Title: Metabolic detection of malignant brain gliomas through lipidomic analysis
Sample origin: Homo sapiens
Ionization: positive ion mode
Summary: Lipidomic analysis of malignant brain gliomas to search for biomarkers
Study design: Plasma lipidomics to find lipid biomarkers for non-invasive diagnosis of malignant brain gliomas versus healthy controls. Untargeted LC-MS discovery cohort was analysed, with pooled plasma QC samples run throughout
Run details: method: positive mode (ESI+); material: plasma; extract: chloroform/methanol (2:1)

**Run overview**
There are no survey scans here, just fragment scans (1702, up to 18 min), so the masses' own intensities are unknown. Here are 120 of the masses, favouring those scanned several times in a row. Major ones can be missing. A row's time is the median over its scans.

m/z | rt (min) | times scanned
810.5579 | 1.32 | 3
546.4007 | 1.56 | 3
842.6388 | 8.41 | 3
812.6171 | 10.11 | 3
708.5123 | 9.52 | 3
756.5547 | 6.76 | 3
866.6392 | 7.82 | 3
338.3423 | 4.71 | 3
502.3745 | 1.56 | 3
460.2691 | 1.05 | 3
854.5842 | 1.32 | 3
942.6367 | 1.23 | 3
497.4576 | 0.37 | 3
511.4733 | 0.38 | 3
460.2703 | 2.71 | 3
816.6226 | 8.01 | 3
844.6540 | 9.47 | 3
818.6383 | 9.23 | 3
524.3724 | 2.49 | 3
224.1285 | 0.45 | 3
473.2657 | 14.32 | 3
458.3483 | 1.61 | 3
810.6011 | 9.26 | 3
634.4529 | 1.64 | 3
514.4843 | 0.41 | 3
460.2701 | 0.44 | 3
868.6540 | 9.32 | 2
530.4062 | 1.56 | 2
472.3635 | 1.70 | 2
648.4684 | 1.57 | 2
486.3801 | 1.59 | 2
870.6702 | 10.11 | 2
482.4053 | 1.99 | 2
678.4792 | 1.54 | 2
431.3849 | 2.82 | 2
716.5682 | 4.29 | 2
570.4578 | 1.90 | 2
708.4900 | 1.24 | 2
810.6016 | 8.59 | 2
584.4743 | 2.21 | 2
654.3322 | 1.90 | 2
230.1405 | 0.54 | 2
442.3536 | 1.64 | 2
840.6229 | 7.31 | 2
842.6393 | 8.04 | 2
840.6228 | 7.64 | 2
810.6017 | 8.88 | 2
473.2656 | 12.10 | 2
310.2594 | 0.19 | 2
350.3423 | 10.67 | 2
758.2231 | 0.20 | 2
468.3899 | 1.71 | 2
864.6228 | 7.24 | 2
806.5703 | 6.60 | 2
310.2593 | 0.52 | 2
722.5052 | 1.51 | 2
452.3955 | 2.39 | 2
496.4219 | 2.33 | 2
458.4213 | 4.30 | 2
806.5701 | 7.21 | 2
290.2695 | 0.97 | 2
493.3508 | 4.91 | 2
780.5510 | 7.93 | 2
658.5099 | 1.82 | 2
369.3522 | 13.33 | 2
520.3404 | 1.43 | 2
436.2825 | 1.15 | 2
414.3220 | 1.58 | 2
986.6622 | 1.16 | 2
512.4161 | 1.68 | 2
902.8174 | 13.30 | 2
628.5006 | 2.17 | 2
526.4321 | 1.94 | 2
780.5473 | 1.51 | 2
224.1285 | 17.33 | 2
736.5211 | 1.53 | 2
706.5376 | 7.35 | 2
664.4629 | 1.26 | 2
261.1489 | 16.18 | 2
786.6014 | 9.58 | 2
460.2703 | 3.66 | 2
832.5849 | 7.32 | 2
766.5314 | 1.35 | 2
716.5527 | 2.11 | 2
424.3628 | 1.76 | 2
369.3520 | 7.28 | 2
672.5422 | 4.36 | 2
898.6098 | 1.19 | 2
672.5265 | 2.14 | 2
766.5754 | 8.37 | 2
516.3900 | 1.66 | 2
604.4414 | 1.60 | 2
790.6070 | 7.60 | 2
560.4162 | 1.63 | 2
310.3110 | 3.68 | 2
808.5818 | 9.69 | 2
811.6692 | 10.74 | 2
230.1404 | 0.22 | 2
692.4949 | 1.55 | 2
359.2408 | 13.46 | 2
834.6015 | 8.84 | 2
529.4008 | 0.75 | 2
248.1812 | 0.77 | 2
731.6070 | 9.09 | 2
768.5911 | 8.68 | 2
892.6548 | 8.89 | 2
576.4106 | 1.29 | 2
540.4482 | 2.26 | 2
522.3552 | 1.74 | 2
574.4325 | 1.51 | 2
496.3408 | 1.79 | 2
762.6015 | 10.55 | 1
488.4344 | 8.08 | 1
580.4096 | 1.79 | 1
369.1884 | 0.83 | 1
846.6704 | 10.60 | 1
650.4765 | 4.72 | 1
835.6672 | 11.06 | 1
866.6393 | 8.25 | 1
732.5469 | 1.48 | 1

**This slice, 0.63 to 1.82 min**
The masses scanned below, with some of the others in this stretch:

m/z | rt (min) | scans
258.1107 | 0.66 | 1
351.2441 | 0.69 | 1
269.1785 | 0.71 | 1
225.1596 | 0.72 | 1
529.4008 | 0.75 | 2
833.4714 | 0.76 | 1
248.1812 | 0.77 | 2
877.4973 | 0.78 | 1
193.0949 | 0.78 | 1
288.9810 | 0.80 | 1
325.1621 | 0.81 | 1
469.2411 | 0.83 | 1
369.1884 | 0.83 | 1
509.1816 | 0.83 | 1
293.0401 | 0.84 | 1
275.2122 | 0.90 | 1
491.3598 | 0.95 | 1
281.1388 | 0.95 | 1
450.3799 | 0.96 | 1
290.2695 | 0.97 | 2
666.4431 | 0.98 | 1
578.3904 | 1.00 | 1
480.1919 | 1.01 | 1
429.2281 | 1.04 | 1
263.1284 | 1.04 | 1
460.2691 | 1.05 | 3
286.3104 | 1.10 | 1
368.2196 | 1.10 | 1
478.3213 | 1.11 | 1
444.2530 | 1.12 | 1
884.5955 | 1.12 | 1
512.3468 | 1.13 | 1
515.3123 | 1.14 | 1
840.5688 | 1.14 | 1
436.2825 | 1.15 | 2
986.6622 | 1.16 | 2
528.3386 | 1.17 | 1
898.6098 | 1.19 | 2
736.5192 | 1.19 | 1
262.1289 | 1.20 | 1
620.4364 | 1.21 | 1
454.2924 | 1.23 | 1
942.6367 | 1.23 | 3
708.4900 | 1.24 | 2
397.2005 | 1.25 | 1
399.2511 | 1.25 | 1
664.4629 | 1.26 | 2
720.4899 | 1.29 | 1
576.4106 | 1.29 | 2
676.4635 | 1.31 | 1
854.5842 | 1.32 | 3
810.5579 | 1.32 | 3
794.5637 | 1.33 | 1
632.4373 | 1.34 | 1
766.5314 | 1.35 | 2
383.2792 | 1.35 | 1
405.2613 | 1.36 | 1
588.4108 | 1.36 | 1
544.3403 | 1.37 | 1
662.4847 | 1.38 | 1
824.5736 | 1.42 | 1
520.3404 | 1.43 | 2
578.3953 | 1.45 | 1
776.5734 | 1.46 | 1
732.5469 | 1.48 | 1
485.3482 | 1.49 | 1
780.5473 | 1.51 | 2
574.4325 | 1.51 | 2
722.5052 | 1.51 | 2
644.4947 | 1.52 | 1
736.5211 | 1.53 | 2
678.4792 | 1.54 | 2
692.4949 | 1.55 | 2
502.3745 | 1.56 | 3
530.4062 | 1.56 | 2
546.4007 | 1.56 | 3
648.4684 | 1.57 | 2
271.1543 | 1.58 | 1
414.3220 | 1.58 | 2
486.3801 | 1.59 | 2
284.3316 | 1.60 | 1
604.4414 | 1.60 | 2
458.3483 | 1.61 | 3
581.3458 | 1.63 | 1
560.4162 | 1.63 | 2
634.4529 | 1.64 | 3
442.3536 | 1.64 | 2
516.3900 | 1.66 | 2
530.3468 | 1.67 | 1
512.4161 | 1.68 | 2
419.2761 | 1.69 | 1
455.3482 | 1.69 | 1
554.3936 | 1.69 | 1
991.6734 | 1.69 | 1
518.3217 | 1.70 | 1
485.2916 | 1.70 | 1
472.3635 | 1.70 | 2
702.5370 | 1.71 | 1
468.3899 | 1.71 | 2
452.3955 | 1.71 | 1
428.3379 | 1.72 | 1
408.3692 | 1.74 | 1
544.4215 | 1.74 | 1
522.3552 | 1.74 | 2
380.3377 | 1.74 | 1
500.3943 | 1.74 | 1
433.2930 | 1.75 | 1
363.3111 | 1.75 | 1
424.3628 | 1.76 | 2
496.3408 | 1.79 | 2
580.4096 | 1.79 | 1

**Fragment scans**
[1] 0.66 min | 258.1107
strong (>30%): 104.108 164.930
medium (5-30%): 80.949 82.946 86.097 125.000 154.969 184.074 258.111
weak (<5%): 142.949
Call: Composition C8H21NO6P+; not identified further. Likely class: Glycerophospholipids.
Annotated peaks:
  86.097 C5H12N+ (loss of C3H9O6P)
  104.108 C5H14NO+ (loss of C3H7O5P)
  125.000 C2H6O4P+ (loss of C6H15NO2)
  184.074 C5H15NO4P+ (loss of C3H6O2)
  258.111 C8H21NO6P+ precursor

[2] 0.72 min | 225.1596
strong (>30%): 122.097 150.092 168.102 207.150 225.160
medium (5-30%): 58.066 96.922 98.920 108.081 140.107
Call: Ion C12H21N2O2+, likely [M+H]+ of C12H20N2O2; structure open.
Annotated peaks:
  58.066 C3H8N+ (loss of C9H13NO2)
  108.081 C7H10N+ (loss of C5H11NO2)
  122.097 C8H12N+ (loss of C4H9NO2)
  140.107 C8H14NO+ (loss of C4H7NO)
  150.092 C9H12NO+ (loss of C3H9NO)
  168.102 C9H14NO2+ (loss of C3H7N)
  207.150 C12H19N2O+ (loss of H2O)
  225.160 C12H21N2O2+ precursor

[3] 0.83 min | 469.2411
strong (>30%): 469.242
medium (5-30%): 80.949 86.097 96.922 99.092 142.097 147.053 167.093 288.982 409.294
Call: Fragments with one fitting formula: 99.092 C5H11N2+, 86.097 C5H12N+. Commonly read as 86.097 (leucine or isoleucine immonium), though other structures fit.

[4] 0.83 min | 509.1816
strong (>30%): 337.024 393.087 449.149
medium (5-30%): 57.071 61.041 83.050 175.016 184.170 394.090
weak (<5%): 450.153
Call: C22H22FN10O4+ fits the precursor's mass; [M+H]+ of C22H21FN10O4. Structure not assigned.
Annotated peaks:
  57.071 C4H9+
  83.050 C5H7O+
  393.087 C17H10FN8O3+ (loss of C5H12N2O)
  449.149 C21H18FN8O3+ (loss of CH4N2O)

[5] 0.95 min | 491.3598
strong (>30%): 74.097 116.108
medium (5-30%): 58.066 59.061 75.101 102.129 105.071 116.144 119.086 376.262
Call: Fragments with one fitting formula: 119.086 C9H11+, 116.144 C7H18N+, 116.108 C6H14NO+, 105.071 C8H9+, 102.129 C6H16N+, 74.097 C4H12N+. Formula candidates: C27H47N4O4+ 0.22.

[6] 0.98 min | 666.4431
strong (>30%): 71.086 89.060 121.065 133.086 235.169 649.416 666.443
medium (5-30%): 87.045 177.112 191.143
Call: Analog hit: Nonoxynol-9 | CCCCCCCCCc1ccc(OCCOCCOCCOCCOCCOCCOCCOCCOCCO)cc1 | [M+NH4]+ | delta +31.9898 | +O2. Likely C33H60O12, observed as [M+NH4]+. Treat the relationship as a lead only.
Annotated peaks:
  71.086 C5H11+
  87.045 C4H7O2+
  89.060 C4H9O2+
  121.065 C8H9O+
  133.086 C6H13O3+
  177.112 C8H17O4+
  666.443 C33H64NO12+ precursor

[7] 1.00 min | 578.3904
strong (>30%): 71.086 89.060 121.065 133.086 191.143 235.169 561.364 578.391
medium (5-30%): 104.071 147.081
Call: Composition C29H56NO10+; not identified further.
Annotated peaks:
  71.086 C5H11+
  89.060 C4H9O2+
  121.065 C8H9O+
  133.086 C6H13O3+
  147.081 C10H11O+
  191.143 C13H19O+
  578.391 C29H56NO10+ precursor

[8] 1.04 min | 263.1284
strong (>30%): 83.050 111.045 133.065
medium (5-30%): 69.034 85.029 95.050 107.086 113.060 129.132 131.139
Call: Composition C15H19O4+; not identified further.
Annotated peaks:
  69.034 C4H5O+ (loss of C11H14O3)
  83.050 C5H7O+ (loss of C10H12O3)
  85.029 C4H5O2+ (loss of C11H14O2)
  95.050 C6H7O+ (loss of C9H12O3)
  107.086 C8H11+ (loss of C7H8O4)
  111.045 C6H7O2+ (loss of C9H12O2)
  113.060 C6H9O2+ (loss of C9H10O2)
  133.065 C9H9O+ (loss of C6H10O3)

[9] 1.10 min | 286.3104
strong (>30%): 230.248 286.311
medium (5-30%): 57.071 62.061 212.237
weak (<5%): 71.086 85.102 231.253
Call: Ion C18H40NO+, likely [M+H]+ of C18H39NO; structure open.
Annotated peaks:
  57.071 C4H9+
  62.061 C2H8NO+
  71.086 C5H11+
  212.237 C14H30N+ (loss of C4H10O)
  230.248 C14H32NO+ (loss of C4H8)
  286.311 C18H40NO+ precursor

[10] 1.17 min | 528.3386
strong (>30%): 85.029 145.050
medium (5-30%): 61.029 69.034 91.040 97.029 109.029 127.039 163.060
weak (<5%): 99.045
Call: Ion C24H50NO11+, likely [M+NH4]+ of C24H46O11; structure open. Likely class: Fatty Acyls.
Annotated peaks:
  61.029 C2H5O2+
  69.034 C4H5O+
  85.029 C4H5O2+
  91.040 C3H7O3+
  97.029 C5H5O2+
  99.045 C5H7O2+
  109.029 C6H5O2+
  127.039 C6H7O3+
  145.050 C6H9O4+
  163.060 C6H11O5+

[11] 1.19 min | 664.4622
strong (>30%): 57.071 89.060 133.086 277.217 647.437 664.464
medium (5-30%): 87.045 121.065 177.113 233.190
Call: Ion C34H66NO11+, likely [M+NH4]+ of C34H62O11; structure open. Likely class: Benzene and substituted derivatives.
Annotated peaks:
  57.071 C4H9+
  87.045 C4H7O2+
  89.060 C4H9O2+
  121.065 C8H9O+
  133.086 C6H13O3+
  177.113 C8H17O4+
  664.464 C34H66NO11+ precursor
Possible structures for C34H62O11 [M+NH4]+ (probability):
  Oxtoxynol-10, CC(C)(C)CC(C)(C)c1ccc(OCCOCCOCCOCCOCCOCCOCCOCCOCCOCCO)cc1 48%
  CCCCCCCCc1ccc(OCCOCCOCCOCCOCCOCCOCCOCCOCCOCCO)cc1 10%
  not listed 42%

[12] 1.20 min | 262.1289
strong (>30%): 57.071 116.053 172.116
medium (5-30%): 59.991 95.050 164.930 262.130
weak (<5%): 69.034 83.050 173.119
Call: Ion C12H24NOS2+, likely [M+H]+ of C12H23NOS2; structure open.
Annotated peaks:
  57.071 C4H9+
  59.991 CH2NS+
  69.034 C4H5O+ (loss of C8H19NS2)
  83.050 C5H7O+ (loss of C7H17NS2)
  95.050 C6H7O+
  116.053 C5H10NS+ (loss of C7H14OS)
  172.116 C9H18NS+ (loss of C3H6OS)
  262.130 C12H24NOS2+ precursor
Possible structures for C12H23NOS2 [M+H]+ (probability):
  CCCCN(CCCC)C(=S)SCC(C)=O (in silico) 15%
  CCCCN(CCCC)C(=S)SCC1CO1 (in silico) 3%
  not listed 82%

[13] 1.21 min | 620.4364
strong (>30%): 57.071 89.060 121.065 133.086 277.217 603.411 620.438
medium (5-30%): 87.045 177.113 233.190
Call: Ion C32H62NO10+, likely [M+NH4]+ of C32H58O10; structure open.
Annotated peaks:
  57.071 C4H9+
  87.045 C4H7O2+
  89.060 C4H9O2+
  121.065 C8H9O+
  133.086 C6H13O3+
  177.113 C8H17O4+
  233.190 C16H25O+
  277.217 C18H29O2+
  620.438 C32H62NO10+ precursor
Possible structures for C32H58O10 [M+NH4]+ (probability):
  Igepal CA, CC(C)(C)CC(C)(C)c1ccc(OCCOCCOCCOCCOCCOCCOCCOCCOCCO)cc1 48%
  CCCCCCCCc1ccc(OCCOCCOCCOCCOCCOCCOCCOCCOCCO)cc1 10%
  not listed 42%

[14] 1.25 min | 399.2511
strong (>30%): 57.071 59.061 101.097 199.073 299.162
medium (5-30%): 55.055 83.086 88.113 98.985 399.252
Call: [M+H]+ of C18H39O7P: Tri(butoxyethyl)phosphate, CCCCOCCOP(=O)(OCCOCCCC)OCCOCCCC. Likely class: Organic phosphoric acids and derivatives.
Annotated peaks:
  55.055 C4H7+
  57.071 C4H9+ (piece *CCCC)
  83.086 C6H11+
  98.985 H4O4P+
  101.097 C6H13O+ (piece *CCOCCCC)
  199.073 C6H16O5P+
  299.162 C12H28O6P+ (piece *OP(=O)(OCCOCCCC)OCCOCCCC)
  399.252 C18H40O7P+ precursor
Possible structures for C18H39O7P [M+H]+ (probability):
  Tri(butoxyethyl)phosphate, CCCCOCCOP(=O)(OCCOCCCC)OCCOCCCC 95%
  not listed 5%

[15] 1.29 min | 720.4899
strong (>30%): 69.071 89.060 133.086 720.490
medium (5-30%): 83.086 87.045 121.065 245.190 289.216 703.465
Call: Mass differences fit NH3 to 703.465. Fragments with one fitting formula: 133.086 C6H13O3+, 121.065 C8H9O+, 89.060 C4H9O2+, 87.045 C4H7O2+, 83.086 C6H11+, 69.071 C5H9+. Commonly read as 133.086 (polyethylene glycol unit), 89.060 (polyethylene glycol unit), though other structures fit.

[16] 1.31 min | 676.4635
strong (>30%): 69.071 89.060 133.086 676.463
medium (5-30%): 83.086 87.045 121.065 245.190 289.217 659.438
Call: Ion C35H66NO11+, likely [M+NH4]+ of C35H62O11; structure open.
Annotated peaks:
  69.071 C5H9+
  83.086 C6H11+
  87.045 C4H7O2+
  89.060 C4H9O2+
  121.065 C8H9O+
  133.086 C6H13O3+
  245.190 C17H25O+
  659.438 C35H63O11+ (loss of NH3)
  676.463 C35H66NO11+ precursor

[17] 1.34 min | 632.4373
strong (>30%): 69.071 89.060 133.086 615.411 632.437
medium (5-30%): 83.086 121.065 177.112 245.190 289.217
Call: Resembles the [M+NH4]+ spectrum of Nonoxynol-9 (CCCCCCCCCc1ccc(OCCOCCOCCOCCOCCOCCOCCOCCOCCO)cc1, m/z 634.4525); the precursor differs by -H2. Likely C33H58O10, observed as [M+NH4]+. Likely change: two fewer hydrogens (one more ring or double bond).
Annotated peaks:
  69.071 C5H9+
  83.086 C6H11+
  89.060 C4H9O2+
  121.065 C8H9O+
  133.086 C6H13O3+
  177.112 C8H17O4+
  245.190 C17H25O+
  632.437 C33H62NO10+ precursor

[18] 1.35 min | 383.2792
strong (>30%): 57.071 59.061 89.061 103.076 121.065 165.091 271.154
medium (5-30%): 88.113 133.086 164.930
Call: Tentatively Triton X-45(n=4), CC(C)(C)CC(C)(C)c1ccc(OCCOCCOCCOCCO)cc1 (C22H38O5, [M+H]+).
Annotated peaks:
  57.071 C4H9+
  103.076 C5H11O2+
  121.065 C8H9O+
  165.091 C10H13O2+
Possible structures for C22H38O5 [M+H]+ (probability):
  Triton X-45(n=4), CC(C)(C)CC(C)(C)c1ccc(OCCOCCOCCOCCO)cc1 64%
  not listed 36%

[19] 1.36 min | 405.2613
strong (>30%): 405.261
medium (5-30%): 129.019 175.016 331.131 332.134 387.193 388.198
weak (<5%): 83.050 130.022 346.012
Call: Elutes with scan 18, and together they fit one molecule, C22H38O5, as [M+H]+ there and [M+Na]+ here. So this ion is probably C22H38NaO5+.

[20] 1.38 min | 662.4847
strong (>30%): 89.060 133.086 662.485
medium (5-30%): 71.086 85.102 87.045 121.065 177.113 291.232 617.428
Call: Ion C35H68NO10+, likely [M+NH4]+ of C35H64O10; structure open.
Annotated peaks:
  71.086 C5H11+
  85.102 C6H13+
  87.045 C4H7O2+
  121.065 C8H9O+
  291.232 C19H31O2+
  617.428 C33H61O10+ (loss of C2H7N)
  662.485 C35H68NO10+ precursor
Possible structures for C35H64O10 [M+NH4]+ (probability):
  CCCCCCCCCc1ccc(OCCOCCOCCOCCOCCOCCOCCOCCOCCOCC)cc1 14%
  CCCCCCCCCCCc1ccc(OCCOCCOCCOCCOCCOCCOCCOCCOCCO)cc1 (in silico) 5%
  not listed 81%

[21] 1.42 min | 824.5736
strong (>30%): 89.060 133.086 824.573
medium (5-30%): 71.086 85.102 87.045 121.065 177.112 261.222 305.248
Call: Ion C42H82NO14+, likely [M+NH4]+ of C42H78O14; structure open.
Annotated peaks:
  71.086 C5H11+
  85.102 C6H13+
  87.045 C4H7O2+
  89.060 C4H9O2+
  121.065 C8H9O+
  133.086 C6H13O3+
  177.112 C8H17O4+
  824.573 C42H82NO14+ precursor
Possible structures for C42H78O14 [M+NH4]+ (probability):
  CCCCCCCCCCc1ccc(OCCOCCOCCOCCOCCOCCOCCOCCOCCOCCOCCOCCOCCO)cc1 (in silico) 13%
  not listed 87%

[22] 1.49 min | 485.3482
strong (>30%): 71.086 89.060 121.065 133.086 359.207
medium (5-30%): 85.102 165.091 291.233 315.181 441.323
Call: [M+H]+ of C27H48O7; a weak lead is CCCCCCCCCc1ccc(OCCOCCOCCOCCOCCOCCO)cc1 or something close to it. Likely class: Phenol ethers.
Annotated peaks:
  71.086 C5H11+
  85.102 C6H13+
  121.065 C8H9O+
  165.091 C10H13O2+
  291.233 C19H31O2+ (loss of C8H18O5)
  315.181 C16H27O6+ (loss of C11H22O)
  359.207 C18H31O7+ (loss of C9H18)
  441.323 C25H45O6+ (loss of C2H4O)
Possible structures for C27H48O7 [M+H]+ (probability):
  CCCCCCCCCc1ccc(OCCOCCOCCOCCOCCOCCO)cc1 32%
  CCCCCCC(C)(C)c1ccc(OCCOCCOCCOCCOCCOCCO)cc1 12%
  CCC(C)CCC(CC)c1ccc(OCCOCCOCCOCCOCCOCCO)cc1 4%
  not listed 52%

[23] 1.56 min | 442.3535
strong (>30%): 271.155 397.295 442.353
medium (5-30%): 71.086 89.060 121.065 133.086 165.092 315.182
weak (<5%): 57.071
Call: Composition C25H48NO5+; not identified further.
Annotated peaks:
  57.071 C4H9+
  71.086 C5H11+
  121.065 C8H9O+
  165.092 C10H13O2+
  271.155 C14H23O5+ (loss of C11H25N)
  442.353 C25H48NO5+ precursor

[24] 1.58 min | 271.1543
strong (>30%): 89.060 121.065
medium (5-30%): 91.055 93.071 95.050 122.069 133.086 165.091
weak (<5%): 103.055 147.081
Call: Composition C14H23O5+; not identified further. Likely class: Phenol ethers.
Annotated peaks:
  89.060 C4H9O2+ (loss of C10H14O3)
  91.055 C7H7+ (loss of C7H16O5)
  93.071 C7H9+ (loss of C7H14O5)
  95.050 C6H7O+ (loss of C8H16O4)
  103.055 C8H7+
  121.065 C8H9O+ (loss of C6H14O4)
  133.086 C6H13O3+ (loss of C8H10O2)
  147.081 C10H11O+
  165.091 C10H13O2+ (loss of C4H10O3)

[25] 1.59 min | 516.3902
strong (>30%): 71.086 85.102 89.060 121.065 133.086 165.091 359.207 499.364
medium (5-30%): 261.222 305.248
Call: Ion C28H54NO7+, likely [M+NH4]+ of C28H50O7; structure open.
Annotated peaks:
  71.086 C5H11+
  85.102 C6H13+
  121.065 C8H9O+
  165.091 C10H13O2+
  499.364 C28H51O7+ (loss of NH3)
Possible structures for C28H50O7 [M+NH4]+ (probability):
  CCCCCCCCCCc1ccc(OCCOCCOCCOCCOCCOCCO)cc1 20%
  not listed 80%

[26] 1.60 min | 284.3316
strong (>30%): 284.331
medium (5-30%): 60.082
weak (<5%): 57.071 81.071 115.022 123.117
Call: Ion C19H42N+, likely [M]+ of C19H42N; structure open. Likely class: Organonitrogen compounds.
Annotated peaks:
  57.071 C4H9+
  60.082 C3H10N+
  284.331 C19H42N+ precursor
Possible structures for C19H42N [M]+ (probability):
  cetrimonium, CCCCCCCCCCCCCCCC[N+](C)(C)C 17%
  not listed 83%

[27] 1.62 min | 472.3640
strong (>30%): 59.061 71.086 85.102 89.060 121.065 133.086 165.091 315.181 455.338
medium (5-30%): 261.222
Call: Ion formula probably C26H50NO6+.
Annotated peaks:
  71.086 C5H11+
  85.102 C6H13+
  121.065 C8H9O+
  165.091 C10H13O2+
  315.181 C16H27O6+ (loss of C10H23N)
  455.338 C26H47O6+ (loss of NH3)

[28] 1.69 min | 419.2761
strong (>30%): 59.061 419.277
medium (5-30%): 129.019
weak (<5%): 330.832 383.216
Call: Ion formula probably C23H40NaO5+. Another ion of the same compound would help confirm this.

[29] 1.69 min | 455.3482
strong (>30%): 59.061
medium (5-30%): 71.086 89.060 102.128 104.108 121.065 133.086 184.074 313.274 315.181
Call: Composition C25H47N2O5+; not identified further. Another ion of the same compound would help confirm this.
Annotated peaks:
  59.061 C2H7N2+
  71.086 C5H11+
  102.128 C6H16N+
  104.108 C5H14NO+
  121.065 C8H9O+
  313.274 C19H37O3+ (loss of C6H10N2O2)

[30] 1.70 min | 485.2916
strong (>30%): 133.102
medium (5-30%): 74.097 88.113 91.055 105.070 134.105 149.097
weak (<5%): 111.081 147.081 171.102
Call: [M+H]+ of C29H40O6, probably CCCc1ccc(C2OC(C(O)CO)C3OC(c4ccc(CCC)cc4)OC(CCC)C3O2)cc1. Likely class: Benzene and substituted derivatives.
Annotated peaks:
  91.055 C7H7+ benzyl/tropylium
  105.070 C8H9+
  133.102 C10H13+
  149.097 C10H13O+
Possible structures for C29H40O6 [M+H]+ (probability):
  CCCc1ccc(C2OC(C(O)CO)C3OC(c4ccc(CCC)cc4)OC(CCC)C3O2)cc1 73%
  not listed 27%

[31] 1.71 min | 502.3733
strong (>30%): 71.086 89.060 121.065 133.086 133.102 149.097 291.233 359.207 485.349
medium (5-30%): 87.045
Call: This mass peaks at the same time as that of scan 22, and together they fit one molecule, C27H48O7, as [M+H]+ there and [M+NH4]+ here. [M+NH4]+ of C27H48O7; a weak lead is CCCCCCCCCc1ccc(OCCOCCOCCOCCOCCOCCO)cc1 or something close to it.
Annotated peaks:
  71.086 C5H11+
  87.045 C4H7O2+
  121.065 C8H9O+
  133.102 C10H13+
  149.097 C10H13O+
  485.349 C27H49O7+ (loss of NH3)
Possible structures for C27H48O7 [M+NH4]+ (probability):
  CCCCCCCCCc1ccc(OCCOCCOCCOCCOCCOCCO)cc1 32%
  CCCCCCC(C)(C)c1ccc(OCCOCCOCCOCCOCCOCCO)cc1 8%
  CCCCCCCCCc1ccccc1OCCOCCOCCOCCOCCOCCO 6%
  CCC(C)(C)CC(C)(C)c1ccc(OCCOCCOCCOCCOCCOCCO)cc1 (in silico) 3%
  not listed 51%

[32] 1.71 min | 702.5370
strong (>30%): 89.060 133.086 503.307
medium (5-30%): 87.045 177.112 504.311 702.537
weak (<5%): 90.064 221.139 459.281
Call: Ion C35H76NO12+, likely [M+NH4]+ of C35H72O12; structure open.
Annotated peaks:
  87.045 C4H7O2+
  89.060 C4H9O2+
  133.086 C6H13O3+
  177.112 C8H17O4+
  221.139 C10H21O5+
  503.307 C22H47O12+ (loss of C13H29N)
  702.537 C35H76NO12+ precursor
Possible structures for C35H72O12 [M+NH4]+ (probability):
  CCCCCCCCCCCCCOCCOCCOCCOCCOCCOCCOCCOCCOCCOCCOCCO 46%
  CC(C)CCCCCCCCCCOCCOCCOCCOCCOCCOCCOCCOCCOCCOCCOCCO 4%
  not listed 50%

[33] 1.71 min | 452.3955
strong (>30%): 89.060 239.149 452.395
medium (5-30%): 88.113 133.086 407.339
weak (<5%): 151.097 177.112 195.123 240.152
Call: Composition C24H54NO6+; not identified further.

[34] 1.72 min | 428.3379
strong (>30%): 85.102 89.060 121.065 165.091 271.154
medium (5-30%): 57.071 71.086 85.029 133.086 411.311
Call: Ion C24H46NO5+, likely [M+NH4]+ of C24H42O5; structure open.
Annotated peaks:
  57.071 C4H9+
  71.086 C5H11+
  85.029 C4H5O2+
  85.102 C6H13+
  121.065 C8H9O+
  165.091 C10H13O2+

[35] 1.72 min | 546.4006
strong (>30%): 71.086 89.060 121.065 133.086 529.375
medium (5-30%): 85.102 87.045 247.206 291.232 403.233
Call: Composition C29H56NO8+; not identified further. Likely class: Benzene and substituted derivatives.
Annotated peaks:
  71.086 C5H11+
  85.102 C6H13+
  87.045 C4H7O2+
  121.065 C8H9O+
  529.375 C29H53O8+ (loss of NH3)

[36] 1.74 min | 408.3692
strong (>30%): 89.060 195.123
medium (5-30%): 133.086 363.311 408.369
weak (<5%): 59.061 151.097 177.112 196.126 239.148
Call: Ion C22H50NO5+, likely [M+NH4]+ of C22H46O5; structure open.
Annotated peaks:
  195.123 C8H19O5+
  408.369 C22H50NO5+ precursor
Possible structures for C22H46O5 [M+NH4]+ (probability):
  2-[2-[2-(2-tetradecoxyethoxy)ethoxy]ethoxy]ethanol, CCCCCCCCCCCCCCOCCOCCOCCOCCO 22%
  CCCCCCCCCCCCC(C)OCCOCCOCCOCCO (in silico) 3%
  not listed 75%

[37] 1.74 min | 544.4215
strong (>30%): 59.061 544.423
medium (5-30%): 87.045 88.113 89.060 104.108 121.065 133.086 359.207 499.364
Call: Composition C30H58NO7+; not identified further. A better scan would help confirm this. Some main peaks are unassigned, so the spectrum may be mixed.

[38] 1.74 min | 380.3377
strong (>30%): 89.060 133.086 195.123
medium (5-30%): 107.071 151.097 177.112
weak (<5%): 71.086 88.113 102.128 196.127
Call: [M+NH4]+ of C20H42O5; a weak lead is 3,6,9,12-Tetraoxatetracosan-1-ol, CCCCCCCCCCCCOCCOCCOCCOCCO or something close to it.
Annotated peaks:
  107.071 C4H11O3+
  151.097 C6H15O4+
  195.123 C8H19O5+ (loss of C12H27N)

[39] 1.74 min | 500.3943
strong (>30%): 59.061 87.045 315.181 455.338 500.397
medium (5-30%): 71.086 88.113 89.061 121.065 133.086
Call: Mass differences fit C2H7N to 455.338. Fragments with one fitting formula: 133.086 C6H13O3+, 121.065 C8H9O+, 89.061 C4H9O2+, 88.113 C5H14N+, 87.045 C4H7O2+, 71.086 C5H11+, 59.061 C2H7N2+. Commonly read as 133.086 (polyethylene glycol unit), 89.061 (polyethylene glycol unit), though other structures fit.

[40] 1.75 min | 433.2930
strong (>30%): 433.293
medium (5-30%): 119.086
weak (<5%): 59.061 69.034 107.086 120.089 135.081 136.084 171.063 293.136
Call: Comes out with scan 34, and the two masses fit one molecule, C24H42O5, as [M+NH4]+ there and [M+Na]+ here. That would make the ion C24H42NaO5+.
Annotated peaks:
  69.034 C4H5O+
  107.086 C8H11+
  119.086 C9H11+
  135.081 C9H11O+
  433.293 C24H42NaO5+ precursor

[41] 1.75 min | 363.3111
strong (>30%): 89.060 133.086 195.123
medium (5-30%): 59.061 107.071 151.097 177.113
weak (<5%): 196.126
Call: Elutes with scan 38, and the two masses fit one molecule, C20H42O5, as [M+NH4]+ there and [M+H]+ here. [M+H]+ of C20H42O5; a weak lead is 3,6,9,12-Tetraoxatetracosan-1-ol, CCCCCCCCCCCCOCCOCCOCCOCCO or something close to it. Likely class: Organooxygen compounds.
Annotated peaks:
  107.071 C4H11O3+
  151.097 C6H15O4+
  195.123 C8H19O5+ (loss of C12H24)

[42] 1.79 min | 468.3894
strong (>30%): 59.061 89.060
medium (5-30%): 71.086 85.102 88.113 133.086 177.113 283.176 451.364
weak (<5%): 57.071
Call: Ion C24H54NO7+, likely [M+NH4]+ of C24H50O7; structure open. Some main peaks are unassigned, so the spectrum may be mixed.

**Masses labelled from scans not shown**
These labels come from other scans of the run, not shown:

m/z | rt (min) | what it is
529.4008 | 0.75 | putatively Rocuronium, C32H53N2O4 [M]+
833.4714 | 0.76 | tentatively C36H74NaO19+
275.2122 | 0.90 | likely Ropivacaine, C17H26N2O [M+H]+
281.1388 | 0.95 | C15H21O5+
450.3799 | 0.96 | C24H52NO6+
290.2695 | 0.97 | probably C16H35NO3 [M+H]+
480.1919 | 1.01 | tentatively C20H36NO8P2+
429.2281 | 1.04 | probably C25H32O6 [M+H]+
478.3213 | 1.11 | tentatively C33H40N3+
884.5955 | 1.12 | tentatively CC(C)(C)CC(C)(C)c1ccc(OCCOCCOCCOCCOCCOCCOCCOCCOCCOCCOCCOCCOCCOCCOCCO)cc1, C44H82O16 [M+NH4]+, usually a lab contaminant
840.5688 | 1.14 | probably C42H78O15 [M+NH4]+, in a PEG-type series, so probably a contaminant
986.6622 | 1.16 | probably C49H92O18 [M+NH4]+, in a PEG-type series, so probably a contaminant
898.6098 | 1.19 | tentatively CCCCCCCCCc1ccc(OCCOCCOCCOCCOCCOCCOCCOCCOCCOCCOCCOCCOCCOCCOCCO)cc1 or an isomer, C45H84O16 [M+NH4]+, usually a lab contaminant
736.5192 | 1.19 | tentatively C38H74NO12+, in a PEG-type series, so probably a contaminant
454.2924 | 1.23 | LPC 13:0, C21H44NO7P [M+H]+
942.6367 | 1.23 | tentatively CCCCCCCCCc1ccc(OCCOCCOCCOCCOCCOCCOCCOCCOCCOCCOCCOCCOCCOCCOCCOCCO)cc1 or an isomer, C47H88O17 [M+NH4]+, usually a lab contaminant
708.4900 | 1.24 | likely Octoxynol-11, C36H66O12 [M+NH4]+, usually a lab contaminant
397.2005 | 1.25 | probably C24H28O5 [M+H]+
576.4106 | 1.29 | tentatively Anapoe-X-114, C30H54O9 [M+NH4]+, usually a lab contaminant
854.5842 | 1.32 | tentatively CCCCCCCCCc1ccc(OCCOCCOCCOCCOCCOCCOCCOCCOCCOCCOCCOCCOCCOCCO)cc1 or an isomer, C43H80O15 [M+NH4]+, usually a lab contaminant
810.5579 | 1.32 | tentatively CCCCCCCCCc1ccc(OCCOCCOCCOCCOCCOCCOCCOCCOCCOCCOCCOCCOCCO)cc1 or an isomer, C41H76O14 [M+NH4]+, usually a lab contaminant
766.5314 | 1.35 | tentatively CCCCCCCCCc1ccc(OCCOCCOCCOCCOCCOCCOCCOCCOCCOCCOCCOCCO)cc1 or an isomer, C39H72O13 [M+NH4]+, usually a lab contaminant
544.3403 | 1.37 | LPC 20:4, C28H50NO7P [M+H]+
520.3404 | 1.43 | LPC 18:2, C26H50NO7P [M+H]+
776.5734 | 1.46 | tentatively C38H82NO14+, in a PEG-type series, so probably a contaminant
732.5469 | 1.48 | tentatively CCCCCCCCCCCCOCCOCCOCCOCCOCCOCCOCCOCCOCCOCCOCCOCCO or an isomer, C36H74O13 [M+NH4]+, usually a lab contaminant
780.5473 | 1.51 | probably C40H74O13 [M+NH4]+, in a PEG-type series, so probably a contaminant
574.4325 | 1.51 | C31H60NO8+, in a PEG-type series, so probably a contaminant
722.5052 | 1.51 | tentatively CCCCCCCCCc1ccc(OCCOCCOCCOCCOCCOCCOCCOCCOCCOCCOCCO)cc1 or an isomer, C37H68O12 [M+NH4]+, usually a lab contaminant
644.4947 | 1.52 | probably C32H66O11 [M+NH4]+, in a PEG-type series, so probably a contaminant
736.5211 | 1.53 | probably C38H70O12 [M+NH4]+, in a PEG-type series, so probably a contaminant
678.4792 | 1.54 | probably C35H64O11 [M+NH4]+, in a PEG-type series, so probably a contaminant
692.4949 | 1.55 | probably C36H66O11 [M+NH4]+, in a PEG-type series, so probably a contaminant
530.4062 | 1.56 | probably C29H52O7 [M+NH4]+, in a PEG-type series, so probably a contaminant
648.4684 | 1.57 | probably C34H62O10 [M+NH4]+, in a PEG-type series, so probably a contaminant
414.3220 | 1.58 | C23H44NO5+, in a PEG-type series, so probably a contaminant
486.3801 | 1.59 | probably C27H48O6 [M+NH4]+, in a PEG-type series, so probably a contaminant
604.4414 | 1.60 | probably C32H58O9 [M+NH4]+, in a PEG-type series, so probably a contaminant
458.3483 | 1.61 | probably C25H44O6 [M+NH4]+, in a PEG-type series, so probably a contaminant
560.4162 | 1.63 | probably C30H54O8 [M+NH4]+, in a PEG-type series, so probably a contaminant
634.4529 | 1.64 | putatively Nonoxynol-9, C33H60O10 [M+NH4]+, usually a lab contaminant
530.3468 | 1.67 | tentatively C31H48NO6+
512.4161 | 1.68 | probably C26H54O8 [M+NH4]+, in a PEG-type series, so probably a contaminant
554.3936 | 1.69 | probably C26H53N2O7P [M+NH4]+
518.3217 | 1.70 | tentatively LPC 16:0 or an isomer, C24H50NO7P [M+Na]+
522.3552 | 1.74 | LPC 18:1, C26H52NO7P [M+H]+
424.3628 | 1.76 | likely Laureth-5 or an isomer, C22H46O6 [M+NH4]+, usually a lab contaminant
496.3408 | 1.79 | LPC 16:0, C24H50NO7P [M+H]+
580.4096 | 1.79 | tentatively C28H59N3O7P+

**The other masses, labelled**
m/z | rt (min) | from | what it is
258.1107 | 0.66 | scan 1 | C8H21NO6P+
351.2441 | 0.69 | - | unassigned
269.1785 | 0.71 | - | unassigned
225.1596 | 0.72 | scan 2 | probably C12H20N2O2 [M+H]+
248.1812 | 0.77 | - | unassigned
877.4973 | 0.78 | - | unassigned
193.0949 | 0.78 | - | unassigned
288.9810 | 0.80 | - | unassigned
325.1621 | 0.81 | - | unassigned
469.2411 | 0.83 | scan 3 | unassigned
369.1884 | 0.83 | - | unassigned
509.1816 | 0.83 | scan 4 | probably C22H21FN10O4 [M+H]+
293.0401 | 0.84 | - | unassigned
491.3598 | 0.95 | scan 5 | unassigned
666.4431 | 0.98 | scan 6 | probably C33H60O12 [M+NH4]+
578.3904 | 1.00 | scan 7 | C29H56NO10+
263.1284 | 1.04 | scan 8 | C15H19O4+
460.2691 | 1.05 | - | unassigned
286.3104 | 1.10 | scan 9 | probably C18H39NO [M+H]+
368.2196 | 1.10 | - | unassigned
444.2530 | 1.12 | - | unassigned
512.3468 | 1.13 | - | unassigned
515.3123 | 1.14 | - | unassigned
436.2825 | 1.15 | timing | probably [M+H-H2O]+ of the molecule that gives 454.2924 (LPC 13:0)
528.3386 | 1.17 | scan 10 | probably C24H46O11 [M+NH4]+
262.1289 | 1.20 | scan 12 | probably C12H23NOS2 [M+H]+
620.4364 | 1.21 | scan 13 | probably C32H58O10 [M+NH4]+, in a PEG-type series, so probably a contaminant
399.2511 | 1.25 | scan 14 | Tri(butoxyethyl)phosphate, C18H39O7P [M+H]+, usually a lab contaminant
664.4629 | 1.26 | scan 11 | probably C34H62O11 [M+NH4]+, in a PEG-type series, so probably a contaminant
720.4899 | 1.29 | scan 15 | unassigned
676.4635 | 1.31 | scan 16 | probably C35H62O11 [M+NH4]+
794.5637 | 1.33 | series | probably an ethoxylated polymer, one of a series 44.026 Da apart in neutral mass
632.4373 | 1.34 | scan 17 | probably C33H58O10 [M+NH4]+
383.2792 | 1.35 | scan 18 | tentatively Triton X-45(n=4), C22H38O5 [M+H]+, usually a lab contaminant
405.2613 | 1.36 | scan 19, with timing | probably [M+Na]+ of the molecule that gives 383.2792 (tentatively Triton X-45(n=4)), usually a lab contaminant
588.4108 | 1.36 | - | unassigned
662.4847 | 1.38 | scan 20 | probably C35H64O10 [M+NH4]+, in a PEG-type series, so probably a contaminant
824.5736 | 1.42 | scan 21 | probably C42H78O14 [M+NH4]+, in a PEG-type series, so probably a contaminant
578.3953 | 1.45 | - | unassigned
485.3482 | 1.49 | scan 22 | tentatively CCCCCCCCCc1ccc(OCCOCCOCCOCCOCCOCCO)cc1 or an isomer, C27H48O7 [M+H]+, usually a lab contaminant
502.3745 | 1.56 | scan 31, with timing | probably [M+NH4]+ of the molecule that gives 485.3482 (tentatively CCCCCCCCCc1ccc(OCCOCCOCCOCCOCCOCCO)cc1 or an isomer), usually a lab contaminant
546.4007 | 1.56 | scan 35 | C29H56NO8+, in a PEG-type series, so probably a contaminant
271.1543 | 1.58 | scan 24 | C14H23O5+
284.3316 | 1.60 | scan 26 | probably C19H42N [M]+
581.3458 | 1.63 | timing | probably [M+K]+ of the molecule that gives 560.4162 (C30H54O8), in a PEG-type series, so probably a contaminant
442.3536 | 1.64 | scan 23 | C25H48NO5+, in a PEG-type series, so probably a contaminant
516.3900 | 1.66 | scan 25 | probably C28H50O7 [M+NH4]+, in a PEG-type series, so probably a contaminant
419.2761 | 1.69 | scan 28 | tentatively C23H40NaO5+
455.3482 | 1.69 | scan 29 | probably C25H47N2O5+
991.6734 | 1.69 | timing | probably [2M+H]+ of the molecule that gives 518.3217 (tentatively LPC 16:0 or an isomer)
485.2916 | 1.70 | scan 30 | likely CCCc1ccc(C2OC(C(O)CO)C3OC(c4ccc(CCC)cc4)OC(CCC)C3O2)cc1, C29H40O6 [M+H]+
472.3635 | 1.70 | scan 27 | tentatively C26H50NO6+, in a PEG-type series, so probably a contaminant
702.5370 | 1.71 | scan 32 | probably C35H72O12 [M+NH4]+
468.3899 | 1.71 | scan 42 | probably C24H50O7 [M+NH4]+ (the spectrum may be mixed), in a PEG-type series, so probably a contaminant
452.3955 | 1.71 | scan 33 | probably C24H54NO6+, in a PEG-type series, so probably a contaminant
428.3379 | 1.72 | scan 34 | probably C24H42O5 [M+NH4]+, in a PEG-type series, so probably a contaminant
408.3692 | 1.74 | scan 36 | probably C22H46O5 [M+NH4]+, in a PEG-type series, so probably a contaminant
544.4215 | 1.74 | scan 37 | probably C30H58NO7+ (the spectrum may be mixed)
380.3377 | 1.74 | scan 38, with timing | probably [M+NH4]+ of the molecule that gives 363.3111 (tentatively 3,6,9,12-Tetraoxatetracosan-1-ol or an isomer), usually a lab contaminant
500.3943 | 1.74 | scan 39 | unassigned
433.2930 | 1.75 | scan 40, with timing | probably [M+Na]+ of the molecule that gives 428.3379 (C24H42O5), in a PEG-type series, so probably a contaminant
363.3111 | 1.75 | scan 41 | tentatively 3,6,9,12-Tetraoxatetracosan-1-ol or an isomer, C20H42O5 [M+H]+, usually a lab contaminant

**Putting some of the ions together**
- At 1.23 min, 2 masses probably come from one molecule, LPC 13:0 (C21H44NO7P): 454.2924 [M+H]+ and 436.2825 [M+H-H2O]+.
- At 1.35 min, 2 masses probably come from one molecule, tentatively Triton X-45(n=4) (C22H38O5), usually a lab contaminant: 383.2792 [M+H]+ and 405.2613 [M+Na]+.
- At 1.49 min, 2 masses probably come from one molecule, tentatively CCCCCCCCCc1ccc(OCCOCCOCCOCCOCCOCCO)cc1 or an isomer (C27H48O7), usually a lab contaminant: 485.3482 [M+H]+ and 502.3745 [M+NH4]+.
- At 1.63 min, 2 masses probably come from one molecule, C30H54O8, in a PEG-type series, so probably a contaminant: 560.4162 [M+NH4]+ and 581.3458 [M+K]+.
- At 1.70 min, 2 masses probably come from one molecule, tentatively LPC 16:0 or an isomer (C24H50NO7P): 518.3217 [M+Na]+ and 991.6734 [2M+H]+.
- At 1.72 min, 2 masses probably come from one molecule, C24H42O5, in a PEG-type series, so probably a contaminant: 428.3379 [M+NH4]+ and 433.2930 [M+Na]+.
- At 1.75 min, 2 masses probably come from one molecule, tentatively 3,6,9,12-Tetraoxatetracosan-1-ol or an isomer (C20H42O5), usually a lab contaminant: 363.3111 [M+H]+ and 380.3377 [M+NH4]+.